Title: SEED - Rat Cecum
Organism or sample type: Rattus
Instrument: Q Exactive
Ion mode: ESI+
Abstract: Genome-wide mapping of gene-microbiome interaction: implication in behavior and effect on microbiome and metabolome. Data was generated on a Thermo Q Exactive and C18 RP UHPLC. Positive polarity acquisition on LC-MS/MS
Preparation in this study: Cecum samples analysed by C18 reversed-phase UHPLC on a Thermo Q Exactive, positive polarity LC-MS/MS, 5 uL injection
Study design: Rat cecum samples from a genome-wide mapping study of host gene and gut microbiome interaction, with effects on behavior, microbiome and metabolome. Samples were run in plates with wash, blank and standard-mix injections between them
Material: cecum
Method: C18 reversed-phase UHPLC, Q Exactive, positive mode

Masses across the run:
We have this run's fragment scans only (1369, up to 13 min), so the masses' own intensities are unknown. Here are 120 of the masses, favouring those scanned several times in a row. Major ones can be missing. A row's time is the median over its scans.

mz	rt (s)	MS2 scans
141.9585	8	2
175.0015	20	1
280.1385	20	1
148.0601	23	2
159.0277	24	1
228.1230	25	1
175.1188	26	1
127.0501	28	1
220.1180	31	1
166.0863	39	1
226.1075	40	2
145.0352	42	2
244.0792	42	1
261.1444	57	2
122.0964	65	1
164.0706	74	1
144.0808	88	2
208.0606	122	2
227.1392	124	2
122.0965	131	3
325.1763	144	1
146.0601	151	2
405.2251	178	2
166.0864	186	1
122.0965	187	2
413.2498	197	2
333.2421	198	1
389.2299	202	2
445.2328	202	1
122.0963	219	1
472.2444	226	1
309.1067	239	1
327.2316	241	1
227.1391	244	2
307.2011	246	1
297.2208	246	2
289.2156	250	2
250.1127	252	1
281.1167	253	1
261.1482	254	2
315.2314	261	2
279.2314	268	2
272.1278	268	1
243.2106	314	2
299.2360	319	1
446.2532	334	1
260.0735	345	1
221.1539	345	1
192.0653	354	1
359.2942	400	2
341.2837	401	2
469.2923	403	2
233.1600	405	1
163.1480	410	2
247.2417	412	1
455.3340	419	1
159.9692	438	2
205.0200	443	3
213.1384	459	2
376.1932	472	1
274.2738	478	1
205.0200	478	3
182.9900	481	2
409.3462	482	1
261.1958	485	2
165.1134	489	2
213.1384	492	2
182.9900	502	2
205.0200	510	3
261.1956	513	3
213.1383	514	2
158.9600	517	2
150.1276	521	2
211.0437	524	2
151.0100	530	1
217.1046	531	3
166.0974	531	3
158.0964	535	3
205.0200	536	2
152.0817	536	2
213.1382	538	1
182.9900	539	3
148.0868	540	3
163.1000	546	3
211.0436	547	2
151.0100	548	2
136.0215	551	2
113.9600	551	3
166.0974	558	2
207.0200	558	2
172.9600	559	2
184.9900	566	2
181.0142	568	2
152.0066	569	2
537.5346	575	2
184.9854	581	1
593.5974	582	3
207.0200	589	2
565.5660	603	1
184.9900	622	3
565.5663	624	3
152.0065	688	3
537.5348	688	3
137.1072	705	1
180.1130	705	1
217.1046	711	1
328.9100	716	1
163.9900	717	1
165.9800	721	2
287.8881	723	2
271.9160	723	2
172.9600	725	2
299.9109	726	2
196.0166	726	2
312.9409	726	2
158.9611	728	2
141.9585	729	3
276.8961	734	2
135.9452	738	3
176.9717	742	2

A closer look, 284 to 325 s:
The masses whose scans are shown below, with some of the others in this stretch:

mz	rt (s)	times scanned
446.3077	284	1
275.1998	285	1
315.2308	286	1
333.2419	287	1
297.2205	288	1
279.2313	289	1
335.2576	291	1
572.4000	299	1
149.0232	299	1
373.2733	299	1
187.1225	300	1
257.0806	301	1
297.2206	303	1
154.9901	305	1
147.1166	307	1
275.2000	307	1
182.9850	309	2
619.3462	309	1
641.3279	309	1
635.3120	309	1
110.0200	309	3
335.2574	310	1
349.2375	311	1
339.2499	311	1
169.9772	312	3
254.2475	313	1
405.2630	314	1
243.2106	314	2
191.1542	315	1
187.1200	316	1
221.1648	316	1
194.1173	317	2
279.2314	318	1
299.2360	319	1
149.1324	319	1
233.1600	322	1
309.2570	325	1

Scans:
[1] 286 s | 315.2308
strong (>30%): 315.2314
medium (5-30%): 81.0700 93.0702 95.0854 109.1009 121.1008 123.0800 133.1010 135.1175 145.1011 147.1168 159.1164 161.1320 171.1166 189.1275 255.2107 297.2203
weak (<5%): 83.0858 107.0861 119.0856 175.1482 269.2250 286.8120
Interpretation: Composition C21H31O2+; not identified further. Confidence 0.99.
Peak assignments: 81.0700 C6H9+; 83.0858 C6H11+; 93.0702 C7H9+; 95.0854 C7H11+; 107.0861 C8H11+; 109.1009 C8H13+; 119.0856 C9H11+; 121.1008 C9H13+; 123.0800 C8H11O+; 133.1010 C10H13+; 135.1175 C10H15+; 145.1011 C11H13+; 147.1168 C11H15+; 159.1164 C12H15+; 161.1320 C12H17+; 171.1166 C13H15+; 175.1482 C13H19+; 189.1275 C13H17O+; 255.2107 C19H27+; 297.2203 C21H29O+; 315.2314 C21H31O2+ precursor

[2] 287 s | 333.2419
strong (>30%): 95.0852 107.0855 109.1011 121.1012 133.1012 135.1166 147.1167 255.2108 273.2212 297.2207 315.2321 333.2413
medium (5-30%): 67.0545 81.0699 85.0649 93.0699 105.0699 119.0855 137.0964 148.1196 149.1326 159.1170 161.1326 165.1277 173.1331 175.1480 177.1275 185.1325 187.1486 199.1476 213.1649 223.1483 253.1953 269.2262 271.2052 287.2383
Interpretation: Likely formula C21H32O3 ([M+H]+, ion C21H33O3+). Confidence 0.85.
Ranked candidates for C21H32O3 [M+H]+: Alfaxalone, CC(=O)C1CCC2C3CCC4CC(O)CCC4(C)C3C(=O)CC12C: 24%; CC(=O)C1CCC2C3CCC4CCC(O)CC4(C)C3C(=O)CC12C: 6%; CC(=O)C1CCC2C3CCC4CCCC(O)C4(C)C3C(=O)CC12C: 5%; CC(=O)C1CCC2C3CCC4CC(O)C(=O)CC4(C)C3CCC12C: 5%; CC(=O)C1CCC2(C)C(CCC3C4CCC(=O)OC4(C)CCC32)C1 (in silico): 3%; none of these: 57%
Peak assignments: 67.0545 C5H7+; 81.0699 C6H9+; 85.0649 C5H9O+; 93.0699 C7H9+; 95.0852 C7H11+; 105.0699 C8H9+; 107.0855 C8H11+; 109.1011 C8H13+; 119.0855 C9H11+; 121.1012 C9H13+; 133.1012 C10H13+; 135.1166 C10H15+; 137.0964 C9H13O+; 147.1167 C11H15+; 149.1326 C11H17+; 159.1170 C12H15+; 161.1326 C12H17+; 165.1277 C11H17O+; 173.1331 C13H17+; 175.1480 C13H19+; 177.1275 C12H17O+; 185.1325 C14H17+; 187.1486 C14H19+; 199.1476 C15H19+; 253.1953 C19H25+; 255.2108 C19H27+; 269.2262 C20H29+; 271.2052 C19H27O+; 273.2212 C19H29O+; 297.2207 C21H29O+; 315.2321 C21H31O2+; 333.2413 C21H33O3+ precursor

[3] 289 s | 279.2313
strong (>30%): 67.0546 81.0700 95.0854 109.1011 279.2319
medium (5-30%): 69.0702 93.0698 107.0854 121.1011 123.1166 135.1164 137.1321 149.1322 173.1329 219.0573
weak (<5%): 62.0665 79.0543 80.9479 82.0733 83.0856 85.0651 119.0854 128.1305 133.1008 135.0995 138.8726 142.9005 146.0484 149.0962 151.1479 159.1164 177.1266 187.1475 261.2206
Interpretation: Composition C18H31O2+; not identified further. Confidence 1.00. Class: Fatty Acyls.
Peak assignments: 67.0546 C5H7+; 69.0702 C5H9+; 81.0700 C6H9+; 93.0698 C7H9+; 95.0854 C7H11+; 107.0854 C8H11+; 109.1011 C8H13+; 119.0854 C9H11+; 121.1011 C9H13+; 123.1166 C9H15+; 135.1164 C10H15+; 137.1321 C10H17+; 149.1322 C11H17+; 151.1479 C11H19+; 279.2319 C18H31O2+ precursor

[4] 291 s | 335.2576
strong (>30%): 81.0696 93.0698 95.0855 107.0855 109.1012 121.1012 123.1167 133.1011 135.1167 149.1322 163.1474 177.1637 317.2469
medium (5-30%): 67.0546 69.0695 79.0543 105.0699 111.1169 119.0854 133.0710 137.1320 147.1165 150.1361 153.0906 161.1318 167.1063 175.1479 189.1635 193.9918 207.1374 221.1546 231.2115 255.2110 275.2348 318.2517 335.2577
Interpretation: Composition C21H35O3+; not identified further. Confidence 1.00.
Peak assignments: 67.0546 C5H7+; 69.0695 C5H9+; 79.0543 C6H7+; 81.0696 C6H9+; 93.0698 C7H9+; 95.0855 C7H11+; 105.0699 C8H9+; 107.0855 C8H11+; 109.1012 C8H13+; 111.1169 C8H15+; 119.0854 C9H11+; 121.1012 C9H13+; 123.1167 C9H15+; 133.1011 C10H13+; 135.1167 C10H15+; 137.1320 C10H17+; 147.1165 C11H15+; 149.1322 C11H17+; 153.0906 C9H13O2+; 161.1318 C12H17+; 163.1474 C12H19+; 167.1063 C10H15O2+; 175.1479 C13H19+; 177.1637 C13H21+; 189.1635 C14H21+; 207.1374 C13H19O2+; 231.2115 C17H27+; 255.2110 C19H27+; 317.2469 C21H33O2+; 335.2577 C21H35O3+ precursor

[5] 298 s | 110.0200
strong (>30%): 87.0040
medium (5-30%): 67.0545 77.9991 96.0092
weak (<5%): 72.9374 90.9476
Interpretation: Likely inorganic or metal-containing ion. This scan alone may not settle the call. Confidence 0.90.

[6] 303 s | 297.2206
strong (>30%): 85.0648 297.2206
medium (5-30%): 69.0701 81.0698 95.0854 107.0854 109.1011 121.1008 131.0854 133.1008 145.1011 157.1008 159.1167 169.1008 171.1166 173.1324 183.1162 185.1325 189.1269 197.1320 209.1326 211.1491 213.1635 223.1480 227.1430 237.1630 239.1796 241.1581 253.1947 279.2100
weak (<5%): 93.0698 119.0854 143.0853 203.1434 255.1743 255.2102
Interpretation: Composition C21H29O+; not identified further. Confidence 0.96. Class: Steroids and steroid derivatives.
Peak assignments: 69.0701 C5H9+; 81.0698 C6H9+; 85.0648 C5H9O+; 93.0698 C7H9+; 95.0854 C7H11+; 107.0854 C8H11+; 109.1011 C8H13+; 119.0854 C9H11+; 121.1008 C9H13+; 131.0854 C10H11+; 133.1008 C10H13+; 143.0853 C11H11+; 145.1011 C11H13+; 157.1008 C12H13+; 159.1167 C12H15+; 169.1008 C13H13+; 171.1166 C13H15+; 173.1324 C13H17+; 183.1162 C14H15+; 185.1325 C14H17+; 189.1269 C13H17O+; 197.1320 C15H17+; 203.1434 C14H19O+; 209.1326 C16H17+; 213.1635 C16H21+; 223.1480 C17H19+; 227.1430 C16H19O+; 237.1630 C18H21+; 239.1796 C18H23+; 241.1581 C17H21O+; 253.1947 C19H25+; 255.1743 C18H23O+; 255.2102 C19H27+; 279.2100 C21H27+; 297.2206 C21H29O+ precursor

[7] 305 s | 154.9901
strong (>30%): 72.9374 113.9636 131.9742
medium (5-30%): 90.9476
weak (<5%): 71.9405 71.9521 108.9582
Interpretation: Likely inorganic or metal-containing ion. Confidence 0.80.

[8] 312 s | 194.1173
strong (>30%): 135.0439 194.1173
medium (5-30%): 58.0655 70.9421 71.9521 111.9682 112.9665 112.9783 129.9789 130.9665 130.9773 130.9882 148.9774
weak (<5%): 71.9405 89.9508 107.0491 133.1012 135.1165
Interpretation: Likely formula C11H16NO2 ([M]+, ion C11H16NO2+).

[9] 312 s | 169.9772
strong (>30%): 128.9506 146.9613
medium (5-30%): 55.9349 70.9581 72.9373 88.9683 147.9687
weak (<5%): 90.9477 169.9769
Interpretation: Likely inorganic or metal-containing ion. Confidence 0.80.

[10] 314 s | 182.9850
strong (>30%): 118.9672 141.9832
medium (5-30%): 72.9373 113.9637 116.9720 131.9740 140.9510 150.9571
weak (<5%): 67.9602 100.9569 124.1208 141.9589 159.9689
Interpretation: Likely inorganic or metal-containing ion. Confidence 0.80.

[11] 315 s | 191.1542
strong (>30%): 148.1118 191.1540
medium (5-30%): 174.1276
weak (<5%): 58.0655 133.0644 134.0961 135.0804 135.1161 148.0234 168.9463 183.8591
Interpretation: Likely formula C12H18N2 ([M+H]+, ion C12H19N2+). Confidence 0.88.
Peak assignments: 58.0655 C3H8N+; 134.0961 C9H12N+; 135.1161 C10H15+; 148.1118 C10H14N+; 174.1276 C12H16N+; 191.1540 C12H19N2+ precursor

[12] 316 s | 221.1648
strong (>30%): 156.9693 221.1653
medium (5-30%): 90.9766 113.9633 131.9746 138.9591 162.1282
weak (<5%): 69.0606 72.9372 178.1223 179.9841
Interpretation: Likely inorganic or metal-containing ion. This scan alone may not settle the call. Confidence 0.78.

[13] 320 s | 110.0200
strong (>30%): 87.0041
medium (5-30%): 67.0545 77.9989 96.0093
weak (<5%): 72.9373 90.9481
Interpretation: Likely inorganic or metal-containing ion. This scan alone may not settle the call. Confidence 0.90.

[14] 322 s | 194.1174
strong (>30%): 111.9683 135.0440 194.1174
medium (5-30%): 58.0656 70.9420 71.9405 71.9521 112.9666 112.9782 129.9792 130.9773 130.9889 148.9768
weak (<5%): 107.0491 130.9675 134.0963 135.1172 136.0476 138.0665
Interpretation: Likely formula C11H16NO2 ([M]+, ion C11H16NO2+).

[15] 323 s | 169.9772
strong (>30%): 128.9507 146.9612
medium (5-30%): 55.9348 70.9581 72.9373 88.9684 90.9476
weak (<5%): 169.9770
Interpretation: Likely inorganic or metal-containing ion. Confidence 0.80.

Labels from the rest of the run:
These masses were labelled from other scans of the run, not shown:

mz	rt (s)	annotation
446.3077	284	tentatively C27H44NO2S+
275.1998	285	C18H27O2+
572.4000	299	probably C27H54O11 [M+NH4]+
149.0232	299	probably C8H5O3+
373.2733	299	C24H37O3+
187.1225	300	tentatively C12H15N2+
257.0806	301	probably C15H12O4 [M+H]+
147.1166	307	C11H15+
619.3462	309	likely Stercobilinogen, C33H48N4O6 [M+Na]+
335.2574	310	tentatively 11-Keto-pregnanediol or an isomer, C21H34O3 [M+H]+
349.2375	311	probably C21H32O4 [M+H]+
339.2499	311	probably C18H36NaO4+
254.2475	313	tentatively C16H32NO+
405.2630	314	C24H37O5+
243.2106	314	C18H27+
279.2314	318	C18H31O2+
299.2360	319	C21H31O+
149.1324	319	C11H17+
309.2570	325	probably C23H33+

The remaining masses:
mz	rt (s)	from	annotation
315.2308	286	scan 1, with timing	probably [M+H-H2O]+ of the molecule that gives 333.2419 (C21H32O3)
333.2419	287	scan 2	probably C21H32O3 [M+H]+
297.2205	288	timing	probably [M+H-2H2O]+ of the molecule that gives 333.2419 (C21H32O3)
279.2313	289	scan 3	C18H31O2+
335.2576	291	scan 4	C21H35O3+
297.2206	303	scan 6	C21H29O+
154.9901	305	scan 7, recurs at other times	probably an inorganic or metal-containing ion (perhaps background, or a peak's tail)
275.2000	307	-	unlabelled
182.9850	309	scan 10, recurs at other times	probably an inorganic or metal-containing ion (perhaps background, or a peak's tail)
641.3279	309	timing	probably [M+2Na-H]+ of the molecule that gives 619.3462 (likely Stercobilinogen)
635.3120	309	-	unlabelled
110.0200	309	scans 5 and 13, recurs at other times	probably an inorganic or metal-containing ion (perhaps background, or a peak's tail)
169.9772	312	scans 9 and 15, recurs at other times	probably an inorganic or metal-containing ion (perhaps background, or a peak's tail)
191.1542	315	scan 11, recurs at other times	probably C12H18N2 [M+H]+ (perhaps background, or a peak's tail)
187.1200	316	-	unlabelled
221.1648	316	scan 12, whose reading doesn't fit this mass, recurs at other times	unlabelled (perhaps background, or a peak's tail)
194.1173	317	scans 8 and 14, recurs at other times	probably C11H16NO2 [M]+ (perhaps background, or a peak's tail)
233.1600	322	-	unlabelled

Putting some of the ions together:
- At 287 s, 3 masses probably come from one molecule, C21H32O3: 333.2419 [M+H]+, 315.2308 [M+H-H2O]+ and 297.2205 [M+H-2H2O]+.
- At 309 s, 2 masses probably come from one molecule, likely Stercobilinogen (C33H48N4O6): 619.3462 [M+Na]+ and 641.3279 [M+2Na-H]+.